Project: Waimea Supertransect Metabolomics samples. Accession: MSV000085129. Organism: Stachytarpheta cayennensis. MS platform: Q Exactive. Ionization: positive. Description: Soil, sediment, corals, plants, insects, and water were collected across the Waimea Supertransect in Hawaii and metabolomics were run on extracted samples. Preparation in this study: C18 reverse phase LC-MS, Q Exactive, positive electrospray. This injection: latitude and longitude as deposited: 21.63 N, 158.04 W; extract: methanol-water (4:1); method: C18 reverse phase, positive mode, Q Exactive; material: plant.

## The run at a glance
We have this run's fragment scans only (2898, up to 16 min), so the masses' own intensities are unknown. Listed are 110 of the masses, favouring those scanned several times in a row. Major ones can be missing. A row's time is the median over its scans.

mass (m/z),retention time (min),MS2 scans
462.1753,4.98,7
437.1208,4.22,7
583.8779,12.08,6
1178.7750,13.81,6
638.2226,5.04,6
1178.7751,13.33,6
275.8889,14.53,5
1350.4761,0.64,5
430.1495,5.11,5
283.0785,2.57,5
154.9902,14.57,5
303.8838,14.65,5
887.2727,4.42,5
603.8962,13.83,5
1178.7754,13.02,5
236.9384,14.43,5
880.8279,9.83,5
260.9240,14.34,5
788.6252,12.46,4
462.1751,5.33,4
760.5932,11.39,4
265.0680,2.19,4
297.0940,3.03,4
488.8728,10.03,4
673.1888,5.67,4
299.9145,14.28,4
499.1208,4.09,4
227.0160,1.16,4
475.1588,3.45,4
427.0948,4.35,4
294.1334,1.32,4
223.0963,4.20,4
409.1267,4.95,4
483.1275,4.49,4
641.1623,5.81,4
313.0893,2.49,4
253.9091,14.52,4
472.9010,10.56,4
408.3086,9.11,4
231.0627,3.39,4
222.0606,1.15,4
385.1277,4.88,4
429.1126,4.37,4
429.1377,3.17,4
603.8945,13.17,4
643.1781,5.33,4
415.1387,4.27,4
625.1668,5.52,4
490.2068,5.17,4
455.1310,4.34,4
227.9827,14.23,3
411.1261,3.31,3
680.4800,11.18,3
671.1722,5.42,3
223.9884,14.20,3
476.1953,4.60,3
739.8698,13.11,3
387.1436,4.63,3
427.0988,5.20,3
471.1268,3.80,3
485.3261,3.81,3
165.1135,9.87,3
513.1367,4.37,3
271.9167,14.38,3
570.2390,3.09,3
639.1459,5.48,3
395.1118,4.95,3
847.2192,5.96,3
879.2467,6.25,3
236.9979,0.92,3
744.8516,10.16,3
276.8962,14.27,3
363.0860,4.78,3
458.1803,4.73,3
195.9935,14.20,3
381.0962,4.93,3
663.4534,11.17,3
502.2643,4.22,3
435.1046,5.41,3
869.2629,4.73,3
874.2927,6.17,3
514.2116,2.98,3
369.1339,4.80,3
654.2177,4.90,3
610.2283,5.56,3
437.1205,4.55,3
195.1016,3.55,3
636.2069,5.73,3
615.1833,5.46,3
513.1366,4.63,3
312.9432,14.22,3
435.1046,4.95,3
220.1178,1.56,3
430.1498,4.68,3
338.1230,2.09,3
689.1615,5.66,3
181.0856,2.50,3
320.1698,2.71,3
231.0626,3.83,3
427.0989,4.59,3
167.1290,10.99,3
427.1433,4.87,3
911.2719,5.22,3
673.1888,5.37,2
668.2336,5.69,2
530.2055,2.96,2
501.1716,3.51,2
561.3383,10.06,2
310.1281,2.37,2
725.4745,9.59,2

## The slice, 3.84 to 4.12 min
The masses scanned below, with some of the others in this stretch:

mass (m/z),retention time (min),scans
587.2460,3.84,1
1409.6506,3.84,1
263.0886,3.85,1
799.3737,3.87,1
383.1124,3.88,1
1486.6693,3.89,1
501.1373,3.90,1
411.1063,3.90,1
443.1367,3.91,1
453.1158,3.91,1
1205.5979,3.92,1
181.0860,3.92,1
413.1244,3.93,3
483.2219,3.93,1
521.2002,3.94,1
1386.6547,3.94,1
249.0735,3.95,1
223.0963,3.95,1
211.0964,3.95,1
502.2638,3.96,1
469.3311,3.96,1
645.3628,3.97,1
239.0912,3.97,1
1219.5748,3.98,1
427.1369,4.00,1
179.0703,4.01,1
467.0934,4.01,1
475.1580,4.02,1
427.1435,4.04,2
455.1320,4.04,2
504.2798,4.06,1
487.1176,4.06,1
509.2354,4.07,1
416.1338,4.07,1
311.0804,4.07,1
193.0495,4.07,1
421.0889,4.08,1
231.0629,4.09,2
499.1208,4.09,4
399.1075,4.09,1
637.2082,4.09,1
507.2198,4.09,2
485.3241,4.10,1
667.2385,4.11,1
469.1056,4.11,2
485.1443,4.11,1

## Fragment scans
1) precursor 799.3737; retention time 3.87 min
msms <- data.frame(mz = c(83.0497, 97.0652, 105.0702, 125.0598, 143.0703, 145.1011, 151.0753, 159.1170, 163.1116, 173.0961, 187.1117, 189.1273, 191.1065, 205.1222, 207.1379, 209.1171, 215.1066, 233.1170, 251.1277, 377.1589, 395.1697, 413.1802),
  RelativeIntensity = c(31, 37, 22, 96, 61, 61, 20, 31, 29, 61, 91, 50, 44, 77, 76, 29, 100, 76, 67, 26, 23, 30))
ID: Ion formula probably C39H59O17+. Another ion of the same compound would help confirm this.
Fragment ions: 251.1277: C14H19O4+; 233.1170: C14H17O3+; 215.1066: C14H15O2+; 209.1171: C12H17O3+; 207.1379: C13H19O2+; 205.1222: C13H17O2+; 191.1065: C12H15O2+; 189.1273: C13H17O+; 187.1117: C13H15O+; 173.0961: C12H13O+; 163.1116: C11H15O+; 159.1170: C12H15+; 151.0753: C9H11O2+; 145.1011: C11H13+; 143.0703: C7H11O3+; 125.0598: C7H9O2+; 105.0702: C8H9+; 97.0652: C6H9O+; 83.0497: C5H7O+

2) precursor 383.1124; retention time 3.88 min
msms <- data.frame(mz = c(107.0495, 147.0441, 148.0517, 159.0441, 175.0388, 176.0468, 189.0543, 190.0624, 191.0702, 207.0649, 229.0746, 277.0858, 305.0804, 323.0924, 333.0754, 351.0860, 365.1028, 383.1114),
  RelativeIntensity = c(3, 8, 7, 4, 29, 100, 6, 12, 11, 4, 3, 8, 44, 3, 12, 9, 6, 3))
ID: Likely formula C21H18O7 ([M+H]+, ion C21H19O7+).
Fragment ions: 383.1114: C21H19O7+ precursor; 365.1028: C21H17O6+ (H2O lost); 277.0858: C18H13O3+ (C3H6O4 lost); 191.0702: C11H11O3+ (C10H8O4 lost); 190.0624: C11H10O3+•; 189.0543: C11H9O3+ (C10H10O4 lost); 176.0468: C10H8O3+•; 175.0388: C10H7O3+; 147.0441: C9H7O2+

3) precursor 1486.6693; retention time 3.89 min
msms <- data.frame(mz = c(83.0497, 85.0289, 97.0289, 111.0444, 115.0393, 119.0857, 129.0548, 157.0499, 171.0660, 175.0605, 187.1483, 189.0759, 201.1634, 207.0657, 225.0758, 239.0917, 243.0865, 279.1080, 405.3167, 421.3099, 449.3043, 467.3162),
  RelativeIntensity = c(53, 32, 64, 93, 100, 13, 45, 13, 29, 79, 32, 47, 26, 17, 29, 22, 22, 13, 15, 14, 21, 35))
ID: By mass alone: 171.0660 C8H11O4+, 157.0499 C7H9O4+, 129.0548 C6H9O3+, 119.0857 C9H11+, 115.0393 C5H7O3+, 111.0444 C6H7O2+, 97.0289 C5H5O2+, 85.0289 C4H5O2+, 83.0497 C5H7O+. No formula scored well. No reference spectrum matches.

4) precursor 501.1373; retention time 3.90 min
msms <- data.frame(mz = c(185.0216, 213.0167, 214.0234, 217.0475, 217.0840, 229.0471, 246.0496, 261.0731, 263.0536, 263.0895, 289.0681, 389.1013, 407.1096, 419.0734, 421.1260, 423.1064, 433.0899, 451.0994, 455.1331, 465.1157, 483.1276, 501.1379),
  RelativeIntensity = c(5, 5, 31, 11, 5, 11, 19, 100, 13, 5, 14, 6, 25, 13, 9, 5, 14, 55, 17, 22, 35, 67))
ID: Precursor loses H2O to 483.1276, CH2O2 to 455.1331. No formula scored well. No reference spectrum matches.

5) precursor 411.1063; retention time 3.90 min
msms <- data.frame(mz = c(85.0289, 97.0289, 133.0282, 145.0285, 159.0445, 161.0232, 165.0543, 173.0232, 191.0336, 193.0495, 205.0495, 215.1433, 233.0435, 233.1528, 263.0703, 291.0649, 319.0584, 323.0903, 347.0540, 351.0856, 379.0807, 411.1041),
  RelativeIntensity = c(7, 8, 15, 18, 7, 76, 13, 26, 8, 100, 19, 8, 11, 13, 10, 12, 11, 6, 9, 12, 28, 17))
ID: Likely formula C22H18O8 ([M+H]+, ion C22H19O8+).
Fragment ions: 411.1041: C22H19O8+ precursor; 291.0649: C18H11O4+ (C4H8O4 lost); 263.0703: C17H11O3+ (C5H8O5 lost); 205.0495: C11H9O4+; 193.0495: C10H9O4+; 191.0336: C10H7O4+; 165.0543: C9H9O3+; 161.0232: C9H5O3+; 159.0445: C10H7O2+; 145.0285: C9H5O2+; 133.0282: C8H5O2+; 97.0289: C5H5O2+; 85.0289: C4H5O2+

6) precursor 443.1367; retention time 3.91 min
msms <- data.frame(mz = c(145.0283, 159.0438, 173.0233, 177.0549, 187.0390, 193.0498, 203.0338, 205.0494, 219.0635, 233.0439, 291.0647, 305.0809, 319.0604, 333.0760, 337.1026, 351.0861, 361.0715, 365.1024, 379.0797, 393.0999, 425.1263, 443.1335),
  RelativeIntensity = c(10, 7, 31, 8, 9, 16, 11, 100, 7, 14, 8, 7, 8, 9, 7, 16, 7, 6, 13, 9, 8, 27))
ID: Likely metal adduct ion.

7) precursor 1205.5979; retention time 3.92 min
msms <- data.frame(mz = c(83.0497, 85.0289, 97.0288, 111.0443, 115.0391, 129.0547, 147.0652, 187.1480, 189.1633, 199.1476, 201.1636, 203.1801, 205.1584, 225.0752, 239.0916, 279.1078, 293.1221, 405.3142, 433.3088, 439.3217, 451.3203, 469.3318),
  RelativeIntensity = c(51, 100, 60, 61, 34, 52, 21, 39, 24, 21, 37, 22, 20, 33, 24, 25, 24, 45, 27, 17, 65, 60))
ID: Composition C58H93O26+; not identified further.
Fragment ions: 469.3318: C30H45O4+; 439.3217: C29H43O3+; 279.1078: C11H19O8+; 239.0916: C12H15O5+; 205.1584: C14H21O+; 203.1801: C15H23+; 201.1636: C15H21+; 199.1476: C15H19+; 189.1633: C14H21+; 187.1480: C14H19+; 147.0652: C6H11O4+; 129.0547: C6H9O3+; 115.0391: C5H7O3+; 111.0443: C6H7O2+; 97.0288: C5H5O2+; 85.0289: C4H5O2+; 83.0497: C5H7O+

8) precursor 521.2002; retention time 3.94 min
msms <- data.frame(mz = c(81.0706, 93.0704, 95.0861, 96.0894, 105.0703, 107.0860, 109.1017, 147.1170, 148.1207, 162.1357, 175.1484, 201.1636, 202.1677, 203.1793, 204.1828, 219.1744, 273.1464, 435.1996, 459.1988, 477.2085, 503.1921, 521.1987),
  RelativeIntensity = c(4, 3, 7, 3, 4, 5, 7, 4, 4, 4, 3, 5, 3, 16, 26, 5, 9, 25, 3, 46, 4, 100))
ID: Ion formula probably C24H34NaO11+. A better scan would help confirm this.
Fragment ions: 521.1987: C24H34NaO11+ precursor; 459.1988: C23H32NaO8+ (CH2O3 lost); 435.1996: C21H32NaO8+ (C3H2O3 lost); 273.1464: C15H22NaO3+; 219.1744: C15H23O+; 203.1793: C15H23+; 201.1636: C15H21+; 175.1484: C13H19+; 147.1170: C11H15+; 109.1017: C8H13+; 107.0860: C8H11+; 105.0703: C8H9+; 95.0861: C7H11+; 93.0704: C7H9+; 81.0706: C6H9+

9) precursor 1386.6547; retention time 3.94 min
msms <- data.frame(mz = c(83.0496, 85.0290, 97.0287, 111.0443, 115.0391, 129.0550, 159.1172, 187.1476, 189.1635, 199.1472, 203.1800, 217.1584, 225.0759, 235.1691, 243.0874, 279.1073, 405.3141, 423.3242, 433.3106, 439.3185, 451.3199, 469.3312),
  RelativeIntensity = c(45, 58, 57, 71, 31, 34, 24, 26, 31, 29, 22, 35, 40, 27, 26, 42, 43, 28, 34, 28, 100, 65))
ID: By mass alone: 159.1172 C12H15+, 129.0550 C6H9O3+, 115.0391 C5H7O3+, 111.0443 C6H7O2+, 97.0287 C5H5O2+, 85.0290 C4H5O2+, 83.0496 C5H7O+. No formula scored well. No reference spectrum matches.

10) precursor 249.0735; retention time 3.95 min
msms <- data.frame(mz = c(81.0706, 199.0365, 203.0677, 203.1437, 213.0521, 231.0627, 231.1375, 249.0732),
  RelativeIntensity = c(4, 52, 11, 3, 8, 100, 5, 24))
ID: Tentatively Genipin, COC(=O)C1=COC(O)C2C(CO)=CCC12 (C11H14O5, [M+Na]+).
Fragment ions: 249.0732: C11H14NaO5+ precursor; 231.0627: C11H12NaO4+ (H2O lost); 203.0677: C10H12NaO3+ (CH2O2 lost)
Structure candidates for C11H14O5 [M+Na]+, most likely first: Genipin, COC(=O)C1=COC(O)C2C(CO)=CCC12 (57%); COC(=O)C1=C2CCC(C)=C2C(O)OC1O (7%); none of these (36%)

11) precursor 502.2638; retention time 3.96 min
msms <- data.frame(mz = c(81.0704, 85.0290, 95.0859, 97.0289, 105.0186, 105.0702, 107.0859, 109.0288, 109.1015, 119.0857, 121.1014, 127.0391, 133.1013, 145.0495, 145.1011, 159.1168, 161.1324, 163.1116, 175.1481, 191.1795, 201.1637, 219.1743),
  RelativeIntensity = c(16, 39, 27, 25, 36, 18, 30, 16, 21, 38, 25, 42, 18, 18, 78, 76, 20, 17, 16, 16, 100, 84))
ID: Likely formula C24H36O10 ([M+NH4]+, ion C24H40NO10+). Likely class: Prenol lipids.
Fragment ions: 219.1743: C15H23O+; 201.1637: C15H21+; 191.1795: C14H23+; 175.1481: C13H19+; 163.1116: C11H15O+; 161.1324: C12H17+; 159.1168: C12H15+; 145.1011: C11H13+; 145.0495: C6H9O4+; 133.1013: C10H13+; 127.0391: C6H7O3+; 121.1014: C9H13+; 119.0857: C9H11+; 109.1015: C8H13+; 109.0288: C6H5O2+; 107.0859: C8H11+; 105.0702: C8H9+; 105.0186: C3H5O4+; 97.0289: C5H5O2+; 95.0859: C7H11+; 85.0290: C4H5O2+; 81.0704: C6H9+

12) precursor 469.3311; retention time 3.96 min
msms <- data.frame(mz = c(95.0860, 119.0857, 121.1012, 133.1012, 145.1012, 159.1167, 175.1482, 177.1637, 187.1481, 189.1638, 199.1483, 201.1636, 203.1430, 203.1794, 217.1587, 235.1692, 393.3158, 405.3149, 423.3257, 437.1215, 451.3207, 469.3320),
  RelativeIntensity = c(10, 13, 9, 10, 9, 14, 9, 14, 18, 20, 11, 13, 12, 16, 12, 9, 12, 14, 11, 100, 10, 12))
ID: Composition C30H45O4+; not identified further.
Fragment ions: 469.3320: C30H45O4+ precursor; 451.3207: C30H43O3+ (H2O lost); 423.3257: C29H43O2+ (CH2O2 lost); 393.3158: C28H41O+ (C2H4O3 lost); 235.1692: C15H23O2+; 217.1587: C15H21O+; 203.1794: C15H23+; 203.1430: C14H19O+; 201.1636: C15H21+; 199.1483: C15H19+; 189.1638: C14H21+; 187.1481: C14H19+; 177.1637: C13H21+; 175.1482: C13H19+; 159.1167: C12H15+; 145.1012: C11H13+; 133.1012: C10H13+; 121.1012: C9H13+; 119.0857: C9H11+; 95.0860: C7H11+

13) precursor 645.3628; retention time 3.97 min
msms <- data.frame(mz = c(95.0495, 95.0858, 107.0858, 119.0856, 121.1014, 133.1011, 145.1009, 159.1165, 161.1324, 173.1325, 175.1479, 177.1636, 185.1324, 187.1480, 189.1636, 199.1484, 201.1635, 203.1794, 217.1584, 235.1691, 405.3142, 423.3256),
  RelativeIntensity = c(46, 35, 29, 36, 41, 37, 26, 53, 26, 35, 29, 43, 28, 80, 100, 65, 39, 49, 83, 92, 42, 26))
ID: [M+H-H2O]+ of C36H54O11; a weak lead is CC1(C)CCC2(C(=O)O)CCC3(C)C(=CCC4C5(C)CC(O)C(OC6OC(C(=O)O)C(O)C(O)C6O)C(C)(C=O)C5CCC43C)C2C1 or something close to it.
Fragment ions: 423.3256: C29H43O2+; 235.1691: C15H23O2+; 217.1584: C15H21O+; 203.1794: C15H23+; 201.1635: C15H21+; 199.1484: C15H19+; 189.1636: C14H21+; 187.1480: C14H19+; 185.1324: C14H17+; 177.1636: C13H21+; 175.1479: C13H19+; 173.1325: C13H17+; 161.1324: C12H17+; 159.1165: C12H15+; 145.1009: C11H13+; 133.1011: C10H13+; 121.1014: C9H13+; 119.0856: C9H11+; 107.0858: C8H11+; 95.0858: C7H11+; 95.0495: C6H7O+

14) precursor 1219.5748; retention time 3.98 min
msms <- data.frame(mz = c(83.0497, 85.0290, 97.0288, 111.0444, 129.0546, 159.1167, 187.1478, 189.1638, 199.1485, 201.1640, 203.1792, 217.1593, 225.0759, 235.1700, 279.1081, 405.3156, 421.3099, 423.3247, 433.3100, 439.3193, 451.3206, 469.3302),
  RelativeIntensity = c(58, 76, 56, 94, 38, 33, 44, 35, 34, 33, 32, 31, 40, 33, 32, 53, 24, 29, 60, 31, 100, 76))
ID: Composition C58H91O27+; not identified further.
Fragment ions: 451.3206: C30H43O3+; 433.3100: C30H41O2+; 421.3099: C29H41O2+; 405.3156: C29H41O+; 279.1081: C11H19O8+; 235.1700: C15H23O2+; 225.0759: C11H13O5+; 217.1593: C15H21O+; 203.1792: C15H23+; 201.1640: C15H21+; 199.1485: C15H19+; 189.1638: C14H21+; 187.1478: C14H19+; 159.1167: C12H15+; 129.0546: C6H9O3+; 111.0444: C6H7O2+; 97.0288: C5H5O2+; 85.0290: C4H5O2+; 83.0497: C5H7O+

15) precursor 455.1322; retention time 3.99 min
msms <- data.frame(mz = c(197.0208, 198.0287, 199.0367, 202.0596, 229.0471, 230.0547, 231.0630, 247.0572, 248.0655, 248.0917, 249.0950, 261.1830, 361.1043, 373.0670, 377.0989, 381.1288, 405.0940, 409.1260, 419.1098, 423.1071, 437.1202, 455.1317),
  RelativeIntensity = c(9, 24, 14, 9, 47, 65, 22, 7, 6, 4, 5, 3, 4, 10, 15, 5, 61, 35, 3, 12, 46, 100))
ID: Ion formula probably C22H24NaO9+. Another ion of the same compound would help confirm this.
Fragment ions: 455.1317: C22H24NaO9+ precursor; 423.1071: C21H20NaO8+ (CH4O lost); 409.1260: C21H22NaO7+ (CH2O2 lost); 231.0630: C11H12NaO4+; 230.0547: C11H11NaO4+•; 229.0471: C11H10NaO4+; 202.0596: C10H11NaO3+•; 199.0367: C10H8NaO3+; 198.0287: C10H7NaO3+•; 197.0208: C10H6NaO3+

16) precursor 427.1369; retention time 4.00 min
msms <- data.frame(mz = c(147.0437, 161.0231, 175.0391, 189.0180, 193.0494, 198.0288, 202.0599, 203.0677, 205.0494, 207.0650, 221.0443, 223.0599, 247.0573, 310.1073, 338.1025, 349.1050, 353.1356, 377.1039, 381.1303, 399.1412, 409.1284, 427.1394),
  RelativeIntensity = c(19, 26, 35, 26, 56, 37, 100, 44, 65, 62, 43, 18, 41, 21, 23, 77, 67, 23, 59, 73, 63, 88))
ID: Likely metal adduct ion.

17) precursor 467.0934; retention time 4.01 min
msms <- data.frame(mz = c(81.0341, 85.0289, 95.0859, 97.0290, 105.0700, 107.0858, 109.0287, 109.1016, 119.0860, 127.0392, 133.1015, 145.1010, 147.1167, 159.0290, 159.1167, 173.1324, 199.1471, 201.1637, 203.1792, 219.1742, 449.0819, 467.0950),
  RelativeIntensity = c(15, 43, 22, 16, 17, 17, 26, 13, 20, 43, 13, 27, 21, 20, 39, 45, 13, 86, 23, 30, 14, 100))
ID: Likely formula C22H20O10 ([M+Na]+, ion C22H20NaO10+). A better scan would help confirm this.
Fragment ions: 467.0950: C22H20NaO10+ precursor; 159.1167: C12H15+; 159.0290: C6H7O5+; 147.1167: C11H15+; 145.1010: C11H13+; 133.1015: C10H13+; 127.0392: C6H7O3+; 119.0860: C9H11+; 109.1016: C8H13+; 109.0287: C6H5O2+; 107.0858: C8H11+; 105.0700: C8H9+; 97.0290: C5H5O2+; 95.0859: C7H11+; 85.0289: C4H5O2+; 81.0341: C5H5O+

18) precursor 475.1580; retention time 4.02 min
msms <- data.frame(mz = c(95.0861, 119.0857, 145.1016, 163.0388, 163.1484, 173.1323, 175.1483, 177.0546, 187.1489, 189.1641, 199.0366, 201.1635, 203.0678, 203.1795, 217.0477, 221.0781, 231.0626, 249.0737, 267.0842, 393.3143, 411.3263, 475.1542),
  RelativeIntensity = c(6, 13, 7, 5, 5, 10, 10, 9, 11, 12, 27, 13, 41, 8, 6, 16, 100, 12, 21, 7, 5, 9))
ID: Tentatively Genipin, COC(=O)C1=COC(O)C2C(CO)=CCC12 (C11H14O5, [2M+Na]+). Another ion of the same compound would help confirm this.
Fragment ions: 475.1542: C22H28NaO10+ precursor; 267.0842: C11H16NaO6+; 249.0737: C11H14NaO5+; 231.0626: C11H12NaO4+; 221.0781: C10H14NaO4+; 217.0477: C10H10NaO4+; 203.1795: C15H23+; 203.0678: C10H12NaO3+; 201.1635: C15H21+; 199.0366: C10H8NaO3+; 189.1641: C14H21+; 187.1489: C14H19+; 177.0546: C10H9O3+; 175.1483: C13H19+; 173.1323: C13H17+; 163.1484: C12H19+; 163.0388: C9H7O3+; 145.1016: C11H13+; 119.0857: C9H11+; 95.0861: C7H11+

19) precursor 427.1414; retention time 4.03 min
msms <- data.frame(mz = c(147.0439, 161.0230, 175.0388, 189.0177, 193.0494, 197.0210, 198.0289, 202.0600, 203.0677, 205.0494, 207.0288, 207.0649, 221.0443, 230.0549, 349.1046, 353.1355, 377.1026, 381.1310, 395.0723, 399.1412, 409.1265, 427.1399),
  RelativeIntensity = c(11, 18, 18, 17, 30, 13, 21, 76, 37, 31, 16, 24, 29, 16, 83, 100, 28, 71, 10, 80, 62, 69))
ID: Likely metal adduct ion.

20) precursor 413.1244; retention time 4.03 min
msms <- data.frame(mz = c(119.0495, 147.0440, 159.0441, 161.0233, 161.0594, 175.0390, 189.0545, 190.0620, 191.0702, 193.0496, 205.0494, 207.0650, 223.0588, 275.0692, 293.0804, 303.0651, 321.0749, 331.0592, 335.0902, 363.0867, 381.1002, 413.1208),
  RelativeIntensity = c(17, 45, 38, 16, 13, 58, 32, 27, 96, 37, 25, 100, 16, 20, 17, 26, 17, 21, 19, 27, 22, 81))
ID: The ion at 207.0650 would be the monomer if this is a proton-bound dimer. Precursor loses CH4O to 381.1002. Tentative formulas, best first: C23H17N4O4+, score 0.81. Assuming C23H17N4O4+: fragments: 381.1002 C22H13N4O3+, 303.0651 C19H11O4+, 207.0650 C11H11O4+, 205.0494 C11H9O4+, 193.0496 C10H9O4+, 191.0702 C11H11O3+, 190.0620 C9H8N3O2+, 189.0545 C11H9O3+, 175.0390 C10H7O3+, 161.0594 C10H9O2+, 161.0233 C9H5O3+, 159.0441 C10H7O2+, 147.0440 C9H7O2+, 119.0495 C8H7O+. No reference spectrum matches.

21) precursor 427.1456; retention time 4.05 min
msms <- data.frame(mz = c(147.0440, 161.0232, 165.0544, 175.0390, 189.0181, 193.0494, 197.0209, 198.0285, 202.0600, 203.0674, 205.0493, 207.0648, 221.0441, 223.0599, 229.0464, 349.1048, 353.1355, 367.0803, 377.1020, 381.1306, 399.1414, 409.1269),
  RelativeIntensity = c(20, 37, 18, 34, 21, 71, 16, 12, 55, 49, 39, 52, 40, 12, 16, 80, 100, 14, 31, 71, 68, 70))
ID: Likely metal adduct ion.

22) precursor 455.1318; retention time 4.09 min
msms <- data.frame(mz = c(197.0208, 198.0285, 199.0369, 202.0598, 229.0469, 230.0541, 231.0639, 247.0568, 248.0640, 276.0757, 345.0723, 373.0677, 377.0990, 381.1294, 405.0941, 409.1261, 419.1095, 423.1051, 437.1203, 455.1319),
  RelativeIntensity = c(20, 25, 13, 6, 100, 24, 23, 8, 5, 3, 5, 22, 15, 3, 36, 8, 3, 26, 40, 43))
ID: Ion formula probably C22H24NaO9+.
Fragment ions: 455.1319: C22H24NaO9+ precursor; 423.1051: C21H20NaO8+ (CH4O lost); 409.1261: C21H22NaO7+ (CH2O2 lost); 231.0639: C11H12NaO4+; 229.0469: C11H10NaO4+; 199.0369: C10H8NaO3+; 198.0285: C10H7NaO3+•; 197.0208: C10H6NaO3+

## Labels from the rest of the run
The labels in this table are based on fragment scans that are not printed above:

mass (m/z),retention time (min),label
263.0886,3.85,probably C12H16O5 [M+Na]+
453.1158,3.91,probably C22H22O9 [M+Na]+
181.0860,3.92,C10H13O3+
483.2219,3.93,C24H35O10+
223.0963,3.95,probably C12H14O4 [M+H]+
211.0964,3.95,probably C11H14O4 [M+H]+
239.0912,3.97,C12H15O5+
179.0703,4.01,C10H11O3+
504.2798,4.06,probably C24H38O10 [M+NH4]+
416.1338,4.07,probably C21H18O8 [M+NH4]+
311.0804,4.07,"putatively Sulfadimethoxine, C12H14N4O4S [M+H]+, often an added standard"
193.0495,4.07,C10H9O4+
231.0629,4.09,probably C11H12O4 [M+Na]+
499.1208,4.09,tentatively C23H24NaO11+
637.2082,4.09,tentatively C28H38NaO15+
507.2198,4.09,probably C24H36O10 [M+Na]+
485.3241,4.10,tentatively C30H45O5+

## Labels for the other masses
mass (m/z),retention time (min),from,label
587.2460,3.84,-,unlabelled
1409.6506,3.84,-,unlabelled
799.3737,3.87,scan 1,tentatively C39H59O17+
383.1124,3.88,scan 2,probably C21H18O7 [M+H]+
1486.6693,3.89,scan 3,unlabelled
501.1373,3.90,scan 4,unlabelled
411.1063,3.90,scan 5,probably C22H18O8 [M+H]+
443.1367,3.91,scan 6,probably a metal adduct ion
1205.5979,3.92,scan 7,C58H93O26+
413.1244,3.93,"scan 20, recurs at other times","unlabelled (perhaps background, or a peak's tail)"
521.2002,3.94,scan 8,tentatively C24H34NaO11+
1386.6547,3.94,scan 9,unlabelled
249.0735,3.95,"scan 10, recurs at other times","tentatively Genipin, C11H14O5 [M+Na]+ (perhaps background, or a peak's tail)"
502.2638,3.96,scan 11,probably C24H36O10 [M+NH4]+
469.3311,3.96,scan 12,C30H45O4+
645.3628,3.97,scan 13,"tentatively CC1(C)CCC2(C(=O)O)CCC3(C)C(=CCC4C5(C)CC(O)C(OC6OC(C(=O)O)C(O)C(O)C6O)C(C)(C=O)C5CCC43C)C2C1 or an isomer, C36H54O11 [M+H-H2O]+"
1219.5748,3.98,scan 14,C58H91O27+
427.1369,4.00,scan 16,probably a metal adduct ion
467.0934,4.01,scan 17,probably C22H20O10 [M+Na]+
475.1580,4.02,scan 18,"tentatively Genipin, C11H14O5 [2M+Na]+"
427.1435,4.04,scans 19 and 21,probably a metal adduct ion
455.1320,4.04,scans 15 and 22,tentatively C22H24NaO9+
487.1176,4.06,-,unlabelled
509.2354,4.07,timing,probably [M+Na]+ of the molecule that gives 504.2798 (C24H38O10)
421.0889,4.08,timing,probably [M+Na]+ of the molecule that gives 416.1338 (C21H18O8)
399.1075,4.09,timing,probably [M+H]+ of the molecule that gives 416.1338 (C21H18O8)
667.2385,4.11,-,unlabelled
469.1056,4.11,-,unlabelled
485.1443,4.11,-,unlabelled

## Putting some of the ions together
- At 4.06 min, 2 masses probably come from one molecule, C24H38O10: 504.2798 [M+NH4]+ and 509.2354 [M+Na]+.
- At 4.07 min, 3 masses probably come from one molecule, C21H18O8: 416.1338 [M+NH4]+, 399.1075 [M+H]+ and 421.0889 [M+Na]+.